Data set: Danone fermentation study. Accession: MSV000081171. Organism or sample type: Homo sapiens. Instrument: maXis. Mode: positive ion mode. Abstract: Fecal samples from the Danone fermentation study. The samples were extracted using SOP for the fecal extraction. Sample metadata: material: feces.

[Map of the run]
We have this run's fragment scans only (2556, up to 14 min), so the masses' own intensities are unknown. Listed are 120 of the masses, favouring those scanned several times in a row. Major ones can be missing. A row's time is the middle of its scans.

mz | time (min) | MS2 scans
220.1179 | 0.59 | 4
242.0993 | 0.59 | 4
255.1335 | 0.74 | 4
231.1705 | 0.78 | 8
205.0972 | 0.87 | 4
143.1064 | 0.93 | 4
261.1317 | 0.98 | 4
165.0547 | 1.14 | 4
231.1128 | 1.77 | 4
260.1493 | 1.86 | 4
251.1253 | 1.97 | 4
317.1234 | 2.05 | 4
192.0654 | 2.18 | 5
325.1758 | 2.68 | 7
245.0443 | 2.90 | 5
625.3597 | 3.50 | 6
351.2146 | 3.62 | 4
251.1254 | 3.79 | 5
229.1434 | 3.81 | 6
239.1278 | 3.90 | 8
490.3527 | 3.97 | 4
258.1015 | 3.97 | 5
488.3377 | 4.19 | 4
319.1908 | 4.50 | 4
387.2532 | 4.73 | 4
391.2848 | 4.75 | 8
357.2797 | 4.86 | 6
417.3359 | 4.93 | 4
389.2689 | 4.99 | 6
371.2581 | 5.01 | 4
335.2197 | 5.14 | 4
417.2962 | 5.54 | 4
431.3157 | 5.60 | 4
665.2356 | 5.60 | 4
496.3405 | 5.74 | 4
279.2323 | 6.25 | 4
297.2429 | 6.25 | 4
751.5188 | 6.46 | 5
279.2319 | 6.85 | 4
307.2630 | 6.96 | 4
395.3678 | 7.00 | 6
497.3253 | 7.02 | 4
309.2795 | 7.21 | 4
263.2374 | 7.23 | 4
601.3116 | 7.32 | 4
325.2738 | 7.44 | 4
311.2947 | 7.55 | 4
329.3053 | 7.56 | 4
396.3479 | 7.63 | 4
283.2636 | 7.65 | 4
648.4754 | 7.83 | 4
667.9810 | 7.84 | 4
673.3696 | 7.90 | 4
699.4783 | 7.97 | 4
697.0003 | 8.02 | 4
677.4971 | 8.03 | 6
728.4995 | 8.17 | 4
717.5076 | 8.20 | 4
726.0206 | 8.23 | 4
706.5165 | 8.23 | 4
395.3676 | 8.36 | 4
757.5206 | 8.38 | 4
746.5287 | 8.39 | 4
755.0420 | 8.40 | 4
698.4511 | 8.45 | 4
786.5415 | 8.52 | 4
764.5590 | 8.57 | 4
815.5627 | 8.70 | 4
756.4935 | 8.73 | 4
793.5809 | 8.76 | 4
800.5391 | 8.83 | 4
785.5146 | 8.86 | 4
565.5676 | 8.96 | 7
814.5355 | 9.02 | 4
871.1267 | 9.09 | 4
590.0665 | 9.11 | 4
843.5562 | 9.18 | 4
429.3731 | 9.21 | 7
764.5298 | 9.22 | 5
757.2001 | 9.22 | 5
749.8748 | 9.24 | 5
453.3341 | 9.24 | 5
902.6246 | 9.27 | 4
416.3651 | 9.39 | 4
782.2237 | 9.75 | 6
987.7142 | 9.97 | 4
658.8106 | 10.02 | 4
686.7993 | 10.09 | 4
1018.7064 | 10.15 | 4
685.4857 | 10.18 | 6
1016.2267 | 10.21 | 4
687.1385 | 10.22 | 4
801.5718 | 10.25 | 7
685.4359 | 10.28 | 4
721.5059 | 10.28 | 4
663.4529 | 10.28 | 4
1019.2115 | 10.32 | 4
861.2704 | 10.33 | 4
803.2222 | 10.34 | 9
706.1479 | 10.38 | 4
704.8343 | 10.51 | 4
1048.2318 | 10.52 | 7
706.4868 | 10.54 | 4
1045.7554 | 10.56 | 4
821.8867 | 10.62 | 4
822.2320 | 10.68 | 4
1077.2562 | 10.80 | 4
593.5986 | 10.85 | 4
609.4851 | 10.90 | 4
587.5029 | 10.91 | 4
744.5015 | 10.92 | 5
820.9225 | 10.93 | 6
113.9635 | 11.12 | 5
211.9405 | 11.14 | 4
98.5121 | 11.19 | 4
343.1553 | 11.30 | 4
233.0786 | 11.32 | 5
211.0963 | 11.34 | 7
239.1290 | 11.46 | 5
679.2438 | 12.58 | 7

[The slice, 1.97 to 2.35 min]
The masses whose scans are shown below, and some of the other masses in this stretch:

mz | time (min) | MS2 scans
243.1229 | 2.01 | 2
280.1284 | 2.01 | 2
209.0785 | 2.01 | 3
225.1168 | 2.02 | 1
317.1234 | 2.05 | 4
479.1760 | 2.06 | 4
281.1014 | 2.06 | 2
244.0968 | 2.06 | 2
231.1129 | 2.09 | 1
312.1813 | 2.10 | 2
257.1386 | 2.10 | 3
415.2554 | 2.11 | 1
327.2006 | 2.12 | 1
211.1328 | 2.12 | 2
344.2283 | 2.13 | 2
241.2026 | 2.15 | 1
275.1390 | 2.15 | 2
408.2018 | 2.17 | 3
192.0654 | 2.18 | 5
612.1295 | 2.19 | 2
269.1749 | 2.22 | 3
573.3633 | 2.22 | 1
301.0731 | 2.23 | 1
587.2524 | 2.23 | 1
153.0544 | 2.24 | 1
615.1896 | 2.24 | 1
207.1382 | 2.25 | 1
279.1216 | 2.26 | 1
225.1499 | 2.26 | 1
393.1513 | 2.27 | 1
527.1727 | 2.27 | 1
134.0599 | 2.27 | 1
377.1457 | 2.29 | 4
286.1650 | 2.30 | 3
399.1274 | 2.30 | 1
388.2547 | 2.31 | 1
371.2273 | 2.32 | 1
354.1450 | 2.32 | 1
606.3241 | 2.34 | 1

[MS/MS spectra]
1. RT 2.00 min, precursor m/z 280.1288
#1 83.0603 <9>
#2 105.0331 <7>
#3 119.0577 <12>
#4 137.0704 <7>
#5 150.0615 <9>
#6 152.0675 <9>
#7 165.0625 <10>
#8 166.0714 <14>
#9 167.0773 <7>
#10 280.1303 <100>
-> Small ions: 83.0603 C4H7N2+. No confident formula. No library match.

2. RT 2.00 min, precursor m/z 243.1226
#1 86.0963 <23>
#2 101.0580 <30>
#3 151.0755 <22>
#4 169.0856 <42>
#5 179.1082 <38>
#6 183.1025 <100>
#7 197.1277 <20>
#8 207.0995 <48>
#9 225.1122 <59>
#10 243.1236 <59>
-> Precursor loses H2O to 225.1122, C2H4O2 to 183.1025. Small ions: 86.0963 C5H12N+. Often a marker: 86.0963 (leucine or isoleucine immonium); isomers are possible. No confident formula. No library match.

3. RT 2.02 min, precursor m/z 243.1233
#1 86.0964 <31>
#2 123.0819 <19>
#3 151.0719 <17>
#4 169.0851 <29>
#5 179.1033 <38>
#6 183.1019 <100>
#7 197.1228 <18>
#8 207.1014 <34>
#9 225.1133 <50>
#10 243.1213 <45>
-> Precursor loses H2O to 225.1133, 2 H2O to 207.1014, C2H4O2 to 183.1019. Small ions: 86.0964 C5H12N+. Often a marker: 86.0964 (leucine or isoleucine immonium); isomers are possible. No confident formula. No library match.

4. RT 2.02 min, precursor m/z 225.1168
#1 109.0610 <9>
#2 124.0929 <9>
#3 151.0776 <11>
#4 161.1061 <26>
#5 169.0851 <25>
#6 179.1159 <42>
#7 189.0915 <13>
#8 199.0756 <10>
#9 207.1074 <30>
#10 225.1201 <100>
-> No confident formula. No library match.

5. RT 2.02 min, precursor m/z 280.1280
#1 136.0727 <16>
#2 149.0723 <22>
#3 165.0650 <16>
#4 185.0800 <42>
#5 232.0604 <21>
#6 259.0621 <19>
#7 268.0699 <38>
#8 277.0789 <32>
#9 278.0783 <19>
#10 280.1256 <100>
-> No confident formula. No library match.

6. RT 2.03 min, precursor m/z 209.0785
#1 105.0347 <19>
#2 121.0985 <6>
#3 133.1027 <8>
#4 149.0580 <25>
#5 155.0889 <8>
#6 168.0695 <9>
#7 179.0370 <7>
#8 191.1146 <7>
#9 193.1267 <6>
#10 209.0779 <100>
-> Best ion formula, uncertain: C9H14NaO4+.

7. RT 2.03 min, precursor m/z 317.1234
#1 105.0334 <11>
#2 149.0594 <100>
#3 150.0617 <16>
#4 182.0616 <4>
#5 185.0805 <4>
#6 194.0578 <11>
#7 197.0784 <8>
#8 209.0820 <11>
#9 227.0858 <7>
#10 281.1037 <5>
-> Likely formula C14H20O8 ([M+H]+, ion C14H21O8+). A better scan would help confirm this. Confidence 0.83.
Peaks: 105.0334: C7H5O+; 149.0594: C9H9O2+; 185.0805: C9H13O4+; 194.0578: C10H10O4+•

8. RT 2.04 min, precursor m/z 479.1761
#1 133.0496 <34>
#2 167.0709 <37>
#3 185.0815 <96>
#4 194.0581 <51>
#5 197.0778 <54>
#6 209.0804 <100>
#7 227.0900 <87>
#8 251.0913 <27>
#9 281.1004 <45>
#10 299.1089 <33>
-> Likely Kelampayoside A, COc1cc(OC2OC(COC3OCC(O)(CO)C3O)C(O)C(O)C2O)cc(OC)c1OC or a close isomer (C20H30O13, [M+H]+). Confidence 0.87. Class: Organooxygen compounds.
Peaks: 133.0496: C5H9O4+; 167.0709: C9H11O3+; 185.0815: C9H13O4+; 194.0581: C10H10O4+•; 209.0804: C11H13O4+; 251.0913: C13H15O5+; 281.1004: C14H17O6+
Ranked candidates for C20H30O13 [M+H]+: Kelampayoside A, COc1cc(OC2OC(COC3OCC(O)(CO)C3O)C(O)C(O)C2O)cc(OC)c1OC 24%; COc1cc(OC2OC(COC3OCC(O)C(O)C3O)C(O)C(O)C2O)cc(OC)c1OC 3%; none of these 73%

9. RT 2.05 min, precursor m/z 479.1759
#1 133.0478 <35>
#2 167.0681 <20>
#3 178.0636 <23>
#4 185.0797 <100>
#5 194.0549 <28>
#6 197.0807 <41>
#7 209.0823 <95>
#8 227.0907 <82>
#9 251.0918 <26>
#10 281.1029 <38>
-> Composition C20H31O13+; not identified further. A better scan would help confirm this.

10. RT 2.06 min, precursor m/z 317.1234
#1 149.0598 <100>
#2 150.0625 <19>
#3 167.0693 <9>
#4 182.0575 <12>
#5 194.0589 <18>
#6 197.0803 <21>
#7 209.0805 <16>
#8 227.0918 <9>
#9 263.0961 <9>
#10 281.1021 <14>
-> Composition C14H21O8+; not identified further. May be an in-source fragment. Confidence 0.98.
Peaks: 149.0598: C9H9O2+; 167.0693: C9H11O3+; 182.0575: C9H10O4+•; 197.0803: C10H13O4+; 209.0805: C11H13O4+; 227.0918: C11H15O5+ (C3H6O3 lost); 281.1021: C14H17O6+ (2 H2O lost)

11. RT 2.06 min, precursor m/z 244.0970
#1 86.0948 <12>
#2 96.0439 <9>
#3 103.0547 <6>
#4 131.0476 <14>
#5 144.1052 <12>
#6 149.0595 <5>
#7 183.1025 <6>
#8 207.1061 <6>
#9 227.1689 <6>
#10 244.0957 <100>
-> Best ion formula, uncertain: C14H14NO3+. A better scan would help confirm this.

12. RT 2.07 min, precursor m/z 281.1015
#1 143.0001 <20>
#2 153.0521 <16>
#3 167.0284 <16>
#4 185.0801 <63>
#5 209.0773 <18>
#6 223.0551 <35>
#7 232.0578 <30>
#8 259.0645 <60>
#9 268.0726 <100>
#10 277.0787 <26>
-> Best ion formula, uncertain: C14H17O6+. May be an in-source fragment. Much of the strong signal is not assigned to this ion.

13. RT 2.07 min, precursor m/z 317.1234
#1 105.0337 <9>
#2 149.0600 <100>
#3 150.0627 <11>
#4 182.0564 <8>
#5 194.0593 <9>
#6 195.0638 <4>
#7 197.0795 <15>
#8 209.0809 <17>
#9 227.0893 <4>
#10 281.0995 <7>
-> Likely formula C14H20O8 ([M+H]+, ion C14H21O8+). A better scan would help confirm this. Confidence 0.78.
Peaks: 105.0337: C7H5O+; 149.0600: C9H9O2+; 209.0809: C11H13O4+

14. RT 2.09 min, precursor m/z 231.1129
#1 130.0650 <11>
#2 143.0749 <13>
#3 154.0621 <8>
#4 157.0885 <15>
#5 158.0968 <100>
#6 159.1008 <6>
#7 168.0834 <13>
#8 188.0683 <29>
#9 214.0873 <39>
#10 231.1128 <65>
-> Likely Tetrahydroharman-3-carboxylic acid, CC1NC(C(=O)O)Cc2c1[nH]c1ccccc21 (C13H14N2O2, [M+H]+). Confidence 0.80. Class: Harmala alkaloids. A better scan would help confirm this.
Peaks: 130.0650: C9H8N+ indolylmethyl (quinolinium); 157.0885: C11H11N+•; 158.0968: C11H12N+ (C2H3NO2 lost); 231.1128: C13H15N2O2+ (precursor)
Ranked candidates for C13H14N2O2 [M+H]+: Tetrahydroharman-3-carboxylic acid, CC1NC(C(=O)O)Cc2c1[nH]c1ccccc21 80%; none of these 20%

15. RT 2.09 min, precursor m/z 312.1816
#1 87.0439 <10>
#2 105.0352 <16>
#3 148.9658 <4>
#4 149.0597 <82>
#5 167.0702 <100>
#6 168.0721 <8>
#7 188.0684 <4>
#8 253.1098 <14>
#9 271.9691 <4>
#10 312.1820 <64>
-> Best ion formula, uncertain: C16H26NO5+. A better scan would help confirm this. Confidence 0.72.
Peaks: 87.0439: C4H7O2+; 149.0597: C9H9O2+; 167.0702: C9H11O3+; 312.1820: C16H26NO5+ (precursor)

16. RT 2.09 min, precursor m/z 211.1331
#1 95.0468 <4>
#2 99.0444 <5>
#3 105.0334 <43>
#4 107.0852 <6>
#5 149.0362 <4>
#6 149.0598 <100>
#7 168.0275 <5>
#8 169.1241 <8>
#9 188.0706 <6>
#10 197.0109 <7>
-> Likely formula C12H18O3 ([M+H]+, ion C12H19O3+). A better scan would help confirm this. Confidence 0.78.
Peaks: 99.0444: C5H7O2+; 105.0334: C7H5O+; 107.0852: C8H11+; 149.0598: C9H9O2+
Ranked candidates for C12H18O3 [M+H]+: CC(=O)C=CC1C2(C)CC(O)CC1(C)O2 10%; none of these 90%

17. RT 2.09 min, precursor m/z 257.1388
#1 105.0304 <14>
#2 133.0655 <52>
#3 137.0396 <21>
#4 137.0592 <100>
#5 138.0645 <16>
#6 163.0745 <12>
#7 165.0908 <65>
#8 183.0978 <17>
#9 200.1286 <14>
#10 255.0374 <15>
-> Best ion formula, uncertain: C13H21O5+. Confidence 0.64.
Peaks: 133.0655: C9H9O+; 137.0592: C8H9O2+; 163.0745: C10H11O2+; 165.0908: C10H13O2+ (C3H8O3 lost)

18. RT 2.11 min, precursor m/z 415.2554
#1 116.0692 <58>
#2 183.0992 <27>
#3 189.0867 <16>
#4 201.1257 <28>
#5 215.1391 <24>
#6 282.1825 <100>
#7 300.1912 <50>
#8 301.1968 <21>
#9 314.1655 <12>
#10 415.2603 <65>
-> Ranked ion formulas (unconfirmed): C19H35N4O6+, score 0.10. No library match.

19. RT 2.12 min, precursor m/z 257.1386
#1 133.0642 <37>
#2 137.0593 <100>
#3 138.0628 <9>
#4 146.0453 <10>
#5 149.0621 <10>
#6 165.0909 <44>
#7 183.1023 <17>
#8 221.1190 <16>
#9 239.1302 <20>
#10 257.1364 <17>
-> Likely formula C13H20O5 ([M+H]+, ion C13H21O5+). Confidence 0.77.
Peaks: 133.0642: C9H9O+; 137.0593: C8H9O2+; 165.0909: C10H13O2+ (C3H8O3 lost); 183.1023: C10H15O3+ (C3H6O2 lost); 257.1364: C13H21O5+ (precursor)
Ranked candidates for C13H20O5 [M+H]+: 2-[4-(3-Hydroxypropyl)-2-methoxyphenoxy]-1,3-propanediol, COc1cc(CCCO)ccc1OC(CO)CO 14%; 6-(3-hydroxy-4-methoxyphenyl)hexane-1,2,4-triol, COc1ccc(CCC(O)CC(O)CO)cc1O 5%; none of these 81%

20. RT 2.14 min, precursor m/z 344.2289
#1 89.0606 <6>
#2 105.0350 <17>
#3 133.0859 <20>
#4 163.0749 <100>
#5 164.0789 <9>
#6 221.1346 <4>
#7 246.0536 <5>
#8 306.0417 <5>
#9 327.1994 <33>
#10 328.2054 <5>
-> [M+NH4]+ of C14H30O8; best candidate, uncertain: heptaethylene glycol, OCCOCCOCCOCCOCCOCCOCCO. A better scan would help confirm this. Confidence 0.52.
Peaks: 133.0859: C6H13O3+; 163.0749: C10H11O2+
Ranked candidates for C14H30O8 [M+NH4]+: heptaethylene glycol, OCCOCCOCCOCCOCCOCCOCCO 52%; none of these 48%

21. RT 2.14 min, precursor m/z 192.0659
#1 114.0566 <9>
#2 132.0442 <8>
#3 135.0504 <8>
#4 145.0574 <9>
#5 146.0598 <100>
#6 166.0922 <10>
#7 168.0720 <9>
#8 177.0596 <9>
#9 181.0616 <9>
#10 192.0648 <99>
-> Likely formula C10H9NO3 ([M+H]+, ion C10H10NO3+). Confidence 0.90.
Peaks: 132.0442: C8H6NO+ (C2H4O2 lost); 146.0598: C9H8NO+ (CH2O2 lost); 192.0648: C10H10NO3+ (precursor)
Ranked candidates for C10H9NO3 [M+H]+: (2-oxo-2,3-dihydro-1H-indol-3-yl)acetic acid, O=C(O)CC1C(O)=Nc2ccccc21 16%; none of these 84%

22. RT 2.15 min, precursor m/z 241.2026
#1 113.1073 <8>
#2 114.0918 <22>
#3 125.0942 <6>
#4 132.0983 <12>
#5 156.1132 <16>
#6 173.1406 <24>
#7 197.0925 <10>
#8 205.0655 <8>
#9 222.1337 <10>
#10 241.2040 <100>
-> Precursor loses C5H8 to 173.1406. Small ions: 114.0918 C6H12NO+, 113.1073 C6H13N2+. No confident formula. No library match.

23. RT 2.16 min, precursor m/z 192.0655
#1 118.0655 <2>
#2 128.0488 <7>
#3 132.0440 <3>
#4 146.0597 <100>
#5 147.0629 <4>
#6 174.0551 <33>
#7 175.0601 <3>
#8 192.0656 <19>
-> Composition C10H10NO3+; not identified further. Confidence 1.00. Class: Indoles and derivatives.
Peaks: 128.0488: C9H6N+ (CH2O2 + H2O lost); 146.0597: C9H8NO+ (CH2O2 lost); 174.0551: C10H8NO2+ (H2O lost); 192.0656: C10H10NO3+ (precursor)

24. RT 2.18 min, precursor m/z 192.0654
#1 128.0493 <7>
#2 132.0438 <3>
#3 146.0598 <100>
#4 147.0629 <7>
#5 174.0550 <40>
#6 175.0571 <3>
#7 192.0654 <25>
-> Composition C10H10NO3+; not identified further. Confidence 1.00. Class: Indoles and derivatives.
Peaks: 128.0493: C9H6N+ (CH2O2 + H2O lost); 146.0598: C9H8NO+ (CH2O2 lost); 174.0550: C10H8NO2+ (H2O lost); 192.0654: C10H10NO3+ (precursor)

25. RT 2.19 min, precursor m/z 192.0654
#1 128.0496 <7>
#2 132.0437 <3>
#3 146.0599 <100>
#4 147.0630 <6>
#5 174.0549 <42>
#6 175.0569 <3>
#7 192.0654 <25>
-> Composition C10H10NO3+; not identified further. Confidence 1.00.
Peaks: 128.0496: C9H6N+ (CH2O2 + H2O lost); 146.0599: C9H8NO+ (CH2O2 lost); 174.0549: C10H8NO2+ (H2O lost); 192.0654: C10H10NO3+ (precursor)

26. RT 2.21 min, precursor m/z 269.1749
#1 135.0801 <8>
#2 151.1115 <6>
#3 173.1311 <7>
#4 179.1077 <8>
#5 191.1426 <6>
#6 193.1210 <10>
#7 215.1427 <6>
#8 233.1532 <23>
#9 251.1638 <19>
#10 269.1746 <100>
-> Likely formula C15H24O4 ([M+H]+, ion C15H25O4+). Confidence 0.88.
Peaks: 135.0801: C9H11O+; 151.1115: C10H15O+; 191.1426: C13H19O+ (C2H6O3 lost); 215.1427: C15H19O+ (3 H2O lost); 233.1532: C15H21O2+ (2 H2O lost); 251.1638: C15H23O3+ (H2O lost); 269.1746: C15H25O4+ (precursor)
Ranked candidates for C15H24O4 [M+H]+: Deoxydihydro-artemisinin, CC1CCC2C(C)C(O)OC3OC4(C)CCC1C32O4 10%; CC1CCC2C(C)COC3OC4(C)CCC1C32OO4 3%; none of these 87%

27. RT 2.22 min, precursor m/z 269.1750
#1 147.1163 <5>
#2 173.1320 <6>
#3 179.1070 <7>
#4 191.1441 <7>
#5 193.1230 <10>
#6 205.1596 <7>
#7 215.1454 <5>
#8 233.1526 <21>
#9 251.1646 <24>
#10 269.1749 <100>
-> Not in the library, but it fragments like 14-Hydroxy-Parthenolide (C=C1C(=O)OC2C1CCC(CO)=CCCC1(C)OC21) offset by +4.0313 = +H4. (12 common, 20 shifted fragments) Likely C15H24O4, observed as [M+H]+. Probably four more hydrogens; the site is not known. The link is tentative.
Peaks: 147.1163: C11H15+; 173.1320: C13H17+; 193.1230: C12H17O2+ (C3H8O2 lost); 233.1526: C15H21O2+ (2 H2O lost); 251.1646: C15H23O3+ (H2O lost); 269.1749: C15H25O4+ (precursor)

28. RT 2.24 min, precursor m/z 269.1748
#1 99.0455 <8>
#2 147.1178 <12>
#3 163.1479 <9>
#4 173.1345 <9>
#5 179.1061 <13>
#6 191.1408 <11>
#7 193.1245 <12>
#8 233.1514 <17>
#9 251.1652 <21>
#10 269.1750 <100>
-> Composition C15H25O4+; not identified further. A better scan would help confirm this.

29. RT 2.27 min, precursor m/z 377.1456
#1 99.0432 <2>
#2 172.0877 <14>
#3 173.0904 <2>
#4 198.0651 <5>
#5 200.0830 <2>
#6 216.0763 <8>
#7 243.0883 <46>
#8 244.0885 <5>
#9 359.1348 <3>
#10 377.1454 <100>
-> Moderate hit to Riboflavin, Cc1cc2nc3c(=O)[nH]c(=O)nc-3n(CC(O)C(O)C(O)CO)c2cc1C; C17H20N4O6 as [M+H]+. The formula is firmer than the structure. Class: Organoheterocyclic compounds / Pteridines and derivatives.
Peaks: 99.0432: C5H7O2+; 172.0877: C10H10N3+; 198.0651: C11H8N3O+; 216.0763: C11H10N3O2+; 243.0883: C12H11N4O2+; 377.1454: C17H21N4O6+ (precursor)

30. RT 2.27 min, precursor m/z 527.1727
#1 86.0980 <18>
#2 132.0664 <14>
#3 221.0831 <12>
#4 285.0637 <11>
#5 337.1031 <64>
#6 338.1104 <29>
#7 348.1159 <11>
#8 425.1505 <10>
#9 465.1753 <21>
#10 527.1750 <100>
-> No confident formula. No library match.

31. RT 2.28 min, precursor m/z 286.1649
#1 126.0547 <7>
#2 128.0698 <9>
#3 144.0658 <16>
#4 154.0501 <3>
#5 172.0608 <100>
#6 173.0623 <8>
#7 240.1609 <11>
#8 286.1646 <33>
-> Likely formula C14H23NO5 ([M+H]+, ion C14H24NO5+). Confidence 0.97. Class: Carboxylic acids and derivatives.
Peaks: 126.0547: C6H8NO2+; 128.0698: C6H10NO2+; 144.0658: C6H10NO3+; 172.0608: C7H10NO4+; 286.1646: C14H24NO5+ (precursor)

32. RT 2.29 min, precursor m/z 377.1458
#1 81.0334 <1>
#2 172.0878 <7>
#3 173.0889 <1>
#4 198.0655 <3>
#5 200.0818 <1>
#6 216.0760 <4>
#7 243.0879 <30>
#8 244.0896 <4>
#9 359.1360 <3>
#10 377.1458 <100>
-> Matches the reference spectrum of Riboflavin. Formula C17H20N4O6, ion [M+H]+, structure O=c1nc2n(CC(O)C(O)C(O)CO)c3cc(C)c(C)cc3nc-2c(=O)[nH]1. No standard was run, so an isomer is possible. Class: Pteridines and derivatives.
Peaks: 81.0334: C5H5O+; 172.0878: C12H12O+•; 198.0655: C11H8N3O+; 200.0818: C11H10N3O+; 243.0879: C12H11N4O2+ (piece *n1c2nc(=O)[nH]c(=O)c-2nc2cc(C)c(C)cc21); 359.1360: C17H19N4O5+ (H2O lost); 377.1458: C17H21N4O6+ (precursor)

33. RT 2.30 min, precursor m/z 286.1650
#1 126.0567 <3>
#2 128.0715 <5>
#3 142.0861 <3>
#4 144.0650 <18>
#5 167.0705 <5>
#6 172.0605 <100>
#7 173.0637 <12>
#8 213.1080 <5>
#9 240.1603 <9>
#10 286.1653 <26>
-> Likely formula C14H23NO5 ([M+H]+, ion C14H24NO5+). Confidence 0.96. Class: Carboxylic acids and derivatives.
Peaks: 128.0715: C6H10NO2+; 144.0650: C6H10NO3+; 167.0705: C9H11O3+; 172.0605: C7H10NO4+; 240.1603: C13H22NO3+ (CH2O2 lost); 286.1653: C14H24NO5+ (precursor)

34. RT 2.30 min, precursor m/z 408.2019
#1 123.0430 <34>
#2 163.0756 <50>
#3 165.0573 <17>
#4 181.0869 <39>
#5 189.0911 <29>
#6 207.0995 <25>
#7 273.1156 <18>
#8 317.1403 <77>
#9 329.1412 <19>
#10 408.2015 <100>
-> Best ion formula, uncertain: C21H30NO7+. Confidence 0.55.
Peaks: 123.0430: C7H7O2+; 163.0756: C10H11O2+; 165.0573: C12H7N+•; 189.0911: C12H13O2+; 273.1156: C19H15NO+•; 317.1403: C21H19NO2+•; 408.2015: C21H30NO7+ (precursor)

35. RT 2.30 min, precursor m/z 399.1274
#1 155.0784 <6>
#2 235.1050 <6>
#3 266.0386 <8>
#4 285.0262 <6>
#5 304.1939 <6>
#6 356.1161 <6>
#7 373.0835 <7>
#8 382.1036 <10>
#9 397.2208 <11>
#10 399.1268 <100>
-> Comes out with scan 32, and together they fit one molecule, C17H20N4O6, as [M+H]+ there and [M+Na]+ here. The ion is then C17H20N4NaO6+.

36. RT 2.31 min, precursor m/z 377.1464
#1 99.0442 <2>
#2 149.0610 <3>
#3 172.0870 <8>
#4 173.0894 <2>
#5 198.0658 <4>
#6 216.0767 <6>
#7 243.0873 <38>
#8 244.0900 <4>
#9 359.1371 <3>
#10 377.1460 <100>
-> Level 3: C17H20N4O6 | [M+H]+ | Riboflavin or isomer | Cc1cc2nc3c(=O)[nH]c(=O)nc-3n(CC(O)C(O)C(O)CO)c2cc1C. Class: Organoheterocyclic compounds > Pteridines and derivatives.
Peaks: 99.0442: C5H7O2+; 172.0870: C10H10N3+; 198.0658: C11H8N3O+; 377.1460: C17H21N4O6+ (precursor)

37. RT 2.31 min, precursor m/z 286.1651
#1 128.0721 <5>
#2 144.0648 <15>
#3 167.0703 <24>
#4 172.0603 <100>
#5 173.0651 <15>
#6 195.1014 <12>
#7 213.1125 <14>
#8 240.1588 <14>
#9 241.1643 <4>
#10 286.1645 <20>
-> Likely formula C14H23NO5 ([M+H]+, ion C14H24NO5+). Confidence 0.91. Class: Carboxylic acids and derivatives.
Peaks: 144.0648: C6H10NO3+; 167.0703: C9H11O3+; 172.0603: C7H10NO4+; 195.1014: C11H15O3+ (C3H9NO2 lost); 213.1125: C11H17O4+ (C3H7NO lost); 240.1588: C13H22NO3+ (CH2O2 lost); 286.1645: C14H24NO5+ (precursor)

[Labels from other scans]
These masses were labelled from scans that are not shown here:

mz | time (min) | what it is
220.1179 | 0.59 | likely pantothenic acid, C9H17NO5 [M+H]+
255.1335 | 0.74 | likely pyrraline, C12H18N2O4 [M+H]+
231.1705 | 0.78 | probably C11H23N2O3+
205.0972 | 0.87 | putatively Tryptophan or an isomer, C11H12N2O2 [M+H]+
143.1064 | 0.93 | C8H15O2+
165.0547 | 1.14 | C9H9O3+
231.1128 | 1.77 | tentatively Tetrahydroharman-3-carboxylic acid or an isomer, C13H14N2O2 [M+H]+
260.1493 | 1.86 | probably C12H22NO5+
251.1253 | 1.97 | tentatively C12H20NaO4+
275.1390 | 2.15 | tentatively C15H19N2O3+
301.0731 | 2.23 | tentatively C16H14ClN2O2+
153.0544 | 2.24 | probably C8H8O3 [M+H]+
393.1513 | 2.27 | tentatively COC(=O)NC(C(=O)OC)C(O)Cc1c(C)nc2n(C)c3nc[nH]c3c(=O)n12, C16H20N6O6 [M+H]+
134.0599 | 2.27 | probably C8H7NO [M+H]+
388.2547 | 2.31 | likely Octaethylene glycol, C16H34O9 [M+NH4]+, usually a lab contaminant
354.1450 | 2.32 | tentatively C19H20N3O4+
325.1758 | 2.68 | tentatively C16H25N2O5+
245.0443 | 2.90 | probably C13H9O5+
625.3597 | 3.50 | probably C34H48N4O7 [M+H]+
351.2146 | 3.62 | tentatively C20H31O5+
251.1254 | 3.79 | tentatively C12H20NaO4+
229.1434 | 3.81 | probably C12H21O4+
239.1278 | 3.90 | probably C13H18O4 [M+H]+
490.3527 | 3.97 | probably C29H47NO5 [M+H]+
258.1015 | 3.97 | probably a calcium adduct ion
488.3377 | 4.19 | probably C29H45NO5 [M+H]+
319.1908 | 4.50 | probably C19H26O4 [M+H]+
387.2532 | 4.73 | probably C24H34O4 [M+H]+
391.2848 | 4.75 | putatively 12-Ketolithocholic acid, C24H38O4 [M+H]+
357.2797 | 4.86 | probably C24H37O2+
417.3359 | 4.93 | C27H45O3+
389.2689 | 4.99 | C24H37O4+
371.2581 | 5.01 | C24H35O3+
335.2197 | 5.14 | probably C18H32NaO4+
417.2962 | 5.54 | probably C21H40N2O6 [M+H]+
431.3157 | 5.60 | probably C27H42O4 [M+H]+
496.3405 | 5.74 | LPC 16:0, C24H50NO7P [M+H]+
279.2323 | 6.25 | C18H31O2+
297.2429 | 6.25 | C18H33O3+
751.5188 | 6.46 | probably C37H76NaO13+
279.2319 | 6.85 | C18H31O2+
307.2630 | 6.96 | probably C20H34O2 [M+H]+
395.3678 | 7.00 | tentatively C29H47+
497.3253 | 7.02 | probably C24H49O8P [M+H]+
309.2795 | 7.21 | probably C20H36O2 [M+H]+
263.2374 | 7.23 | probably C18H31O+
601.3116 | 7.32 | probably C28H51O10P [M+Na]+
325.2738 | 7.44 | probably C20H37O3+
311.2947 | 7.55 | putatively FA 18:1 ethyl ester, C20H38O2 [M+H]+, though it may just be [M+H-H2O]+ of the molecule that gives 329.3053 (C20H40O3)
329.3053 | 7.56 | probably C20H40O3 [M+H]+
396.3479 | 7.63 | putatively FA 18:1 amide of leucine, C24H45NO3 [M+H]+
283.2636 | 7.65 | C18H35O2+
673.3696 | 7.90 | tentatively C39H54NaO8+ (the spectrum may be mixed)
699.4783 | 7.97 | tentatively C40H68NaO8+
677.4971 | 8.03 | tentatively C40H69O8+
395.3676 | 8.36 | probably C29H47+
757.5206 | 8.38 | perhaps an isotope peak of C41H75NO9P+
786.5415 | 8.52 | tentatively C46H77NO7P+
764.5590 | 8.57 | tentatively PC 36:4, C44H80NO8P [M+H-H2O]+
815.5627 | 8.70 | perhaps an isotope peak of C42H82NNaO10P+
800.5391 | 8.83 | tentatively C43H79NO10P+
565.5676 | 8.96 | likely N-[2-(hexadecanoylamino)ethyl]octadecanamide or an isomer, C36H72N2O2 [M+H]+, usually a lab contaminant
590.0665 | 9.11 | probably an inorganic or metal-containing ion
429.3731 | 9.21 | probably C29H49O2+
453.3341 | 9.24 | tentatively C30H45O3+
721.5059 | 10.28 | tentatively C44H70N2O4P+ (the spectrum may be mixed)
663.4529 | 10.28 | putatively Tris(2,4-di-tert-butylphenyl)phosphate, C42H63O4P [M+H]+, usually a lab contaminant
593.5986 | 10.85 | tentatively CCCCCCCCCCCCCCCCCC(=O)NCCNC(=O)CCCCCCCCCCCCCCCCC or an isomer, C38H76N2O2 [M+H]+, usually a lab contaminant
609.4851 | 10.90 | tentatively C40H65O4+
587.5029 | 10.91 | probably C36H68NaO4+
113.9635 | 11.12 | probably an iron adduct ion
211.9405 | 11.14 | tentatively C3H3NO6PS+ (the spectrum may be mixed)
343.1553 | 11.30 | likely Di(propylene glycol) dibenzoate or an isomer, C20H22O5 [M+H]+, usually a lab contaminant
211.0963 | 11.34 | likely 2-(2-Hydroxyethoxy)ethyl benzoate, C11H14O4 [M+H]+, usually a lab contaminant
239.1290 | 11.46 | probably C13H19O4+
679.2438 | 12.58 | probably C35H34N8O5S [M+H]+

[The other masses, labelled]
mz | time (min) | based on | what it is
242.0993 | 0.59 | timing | probably [M+Na]+ of the molecule that gives 220.1179 (likely pantothenic acid)
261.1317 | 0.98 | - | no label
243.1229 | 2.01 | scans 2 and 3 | no label
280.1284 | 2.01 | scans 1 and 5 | no label
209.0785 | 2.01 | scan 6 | tentatively C9H14NaO4+
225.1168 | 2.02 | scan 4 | no label
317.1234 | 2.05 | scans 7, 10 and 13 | probably C14H20O8 [M+H]+
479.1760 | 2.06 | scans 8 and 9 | likely Kelampayoside A or an isomer, C20H30O13 [M+H]+
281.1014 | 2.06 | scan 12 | tentatively C14H17O6+ (the spectrum may be mixed)
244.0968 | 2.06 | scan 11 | tentatively C14H14NO3+
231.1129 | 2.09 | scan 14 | likely Tetrahydroharman-3-carboxylic acid, C13H14N2O2 [M+H]+
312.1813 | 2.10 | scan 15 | tentatively C16H26NO5+
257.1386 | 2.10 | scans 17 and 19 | probably C13H20O5 [M+H]+
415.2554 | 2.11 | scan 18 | no label
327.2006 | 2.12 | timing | probably [M+H]+ of the molecule that gives 344.2283 (tentatively heptaethylene glycol), usually a lab contaminant
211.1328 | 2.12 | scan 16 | probably C12H18O3 [M+H]+
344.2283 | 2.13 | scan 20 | tentatively heptaethylene glycol, C14H30O8 [M+NH4]+, usually a lab contaminant
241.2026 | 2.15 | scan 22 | no label
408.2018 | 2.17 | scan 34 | tentatively C21H30NO7+
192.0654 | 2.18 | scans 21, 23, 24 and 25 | probably C10H9NO3 [M+H]+
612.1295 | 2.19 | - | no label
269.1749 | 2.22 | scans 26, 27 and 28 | probably C15H24O4 [M+H]+
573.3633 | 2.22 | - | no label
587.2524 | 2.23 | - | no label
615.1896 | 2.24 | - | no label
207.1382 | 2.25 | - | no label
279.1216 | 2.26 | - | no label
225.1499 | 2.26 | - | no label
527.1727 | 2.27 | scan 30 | no label
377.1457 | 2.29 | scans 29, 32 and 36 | putatively Riboflavin, C17H20N4O6 [M+H]+
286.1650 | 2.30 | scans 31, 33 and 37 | probably C14H23NO5 [M+H]+
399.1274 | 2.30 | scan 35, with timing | probably [M+Na]+ of the molecule that gives 377.1457 (putatively Riboflavin)
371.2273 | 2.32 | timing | probably [M+H]+ of the molecule that gives 388.2547 (likely Octaethylene glycol), usually a lab contaminant
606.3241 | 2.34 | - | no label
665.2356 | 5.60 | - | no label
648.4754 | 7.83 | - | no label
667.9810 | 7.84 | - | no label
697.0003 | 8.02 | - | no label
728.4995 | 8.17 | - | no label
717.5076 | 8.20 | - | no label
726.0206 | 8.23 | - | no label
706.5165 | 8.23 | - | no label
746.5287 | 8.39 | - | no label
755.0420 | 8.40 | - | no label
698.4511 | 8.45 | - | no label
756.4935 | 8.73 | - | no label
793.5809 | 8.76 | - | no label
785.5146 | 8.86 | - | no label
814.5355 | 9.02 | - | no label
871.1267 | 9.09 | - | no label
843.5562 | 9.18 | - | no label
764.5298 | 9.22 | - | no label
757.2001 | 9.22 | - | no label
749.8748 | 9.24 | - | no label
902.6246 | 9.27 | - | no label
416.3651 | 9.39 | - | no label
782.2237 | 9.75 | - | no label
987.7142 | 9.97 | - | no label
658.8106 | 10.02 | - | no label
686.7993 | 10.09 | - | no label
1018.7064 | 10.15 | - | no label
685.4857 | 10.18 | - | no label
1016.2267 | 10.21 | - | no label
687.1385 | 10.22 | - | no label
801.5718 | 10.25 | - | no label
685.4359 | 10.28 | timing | probably [M+Na]+ of the molecule that gives 663.4529 (putatively Tris(2,4-di-tert-butylphenyl)phosphate), usually a lab contaminant
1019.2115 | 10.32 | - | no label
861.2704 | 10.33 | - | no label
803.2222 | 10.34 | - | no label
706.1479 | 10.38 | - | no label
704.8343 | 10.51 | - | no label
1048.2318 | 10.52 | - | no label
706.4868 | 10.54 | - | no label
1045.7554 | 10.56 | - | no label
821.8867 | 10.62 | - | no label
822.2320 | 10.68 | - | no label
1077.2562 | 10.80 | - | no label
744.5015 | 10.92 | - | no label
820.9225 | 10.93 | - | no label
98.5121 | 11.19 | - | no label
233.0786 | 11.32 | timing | probably [M+Na]+ of the molecule that gives 211.0963 (likely 2-(2-Hydroxyethoxy)ethyl benzoate), usually a lab contaminant

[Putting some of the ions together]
- At 0.59 min, 2 masses probably come from one molecule, likely pantothenic acid (C9H17NO5): 220.1179 [M+H]+ and 242.0993 [M+Na]+.
- At 2.13 min, 2 masses probably come from one molecule, tentatively heptaethylene glycol (C14H30O8), usually a lab contaminant: 344.2283 [M+NH4]+ and 327.2006 [M+H]+.
- At 2.29 min, 2 masses probably come from one molecule, putatively Riboflavin (C17H20N4O6): 377.1457 [M+H]+ and 399.1274 [M+Na]+.
- At 2.31 min, 2 masses probably come from one molecule, likely Octaethylene glycol (C16H34O9), usually a lab contaminant: 388.2547 [M+NH4]+ and 371.2273 [M+H]+.
- At 10.28 min, 2 masses probably come from one molecule, putatively Tris(2,4-di-tert-butylphenyl)phosphate (C42H63O4P), usually a lab contaminant: 663.4529 [M+H]+ and 685.4359 [M+Na]+.
- At 11.34 min, 2 masses probably come from one molecule, likely 2-(2-Hydroxyethoxy)ethyl benzoate (C11H14O4), usually a lab contaminant: 211.0963 [M+H]+ and 233.0786 [M+Na]+.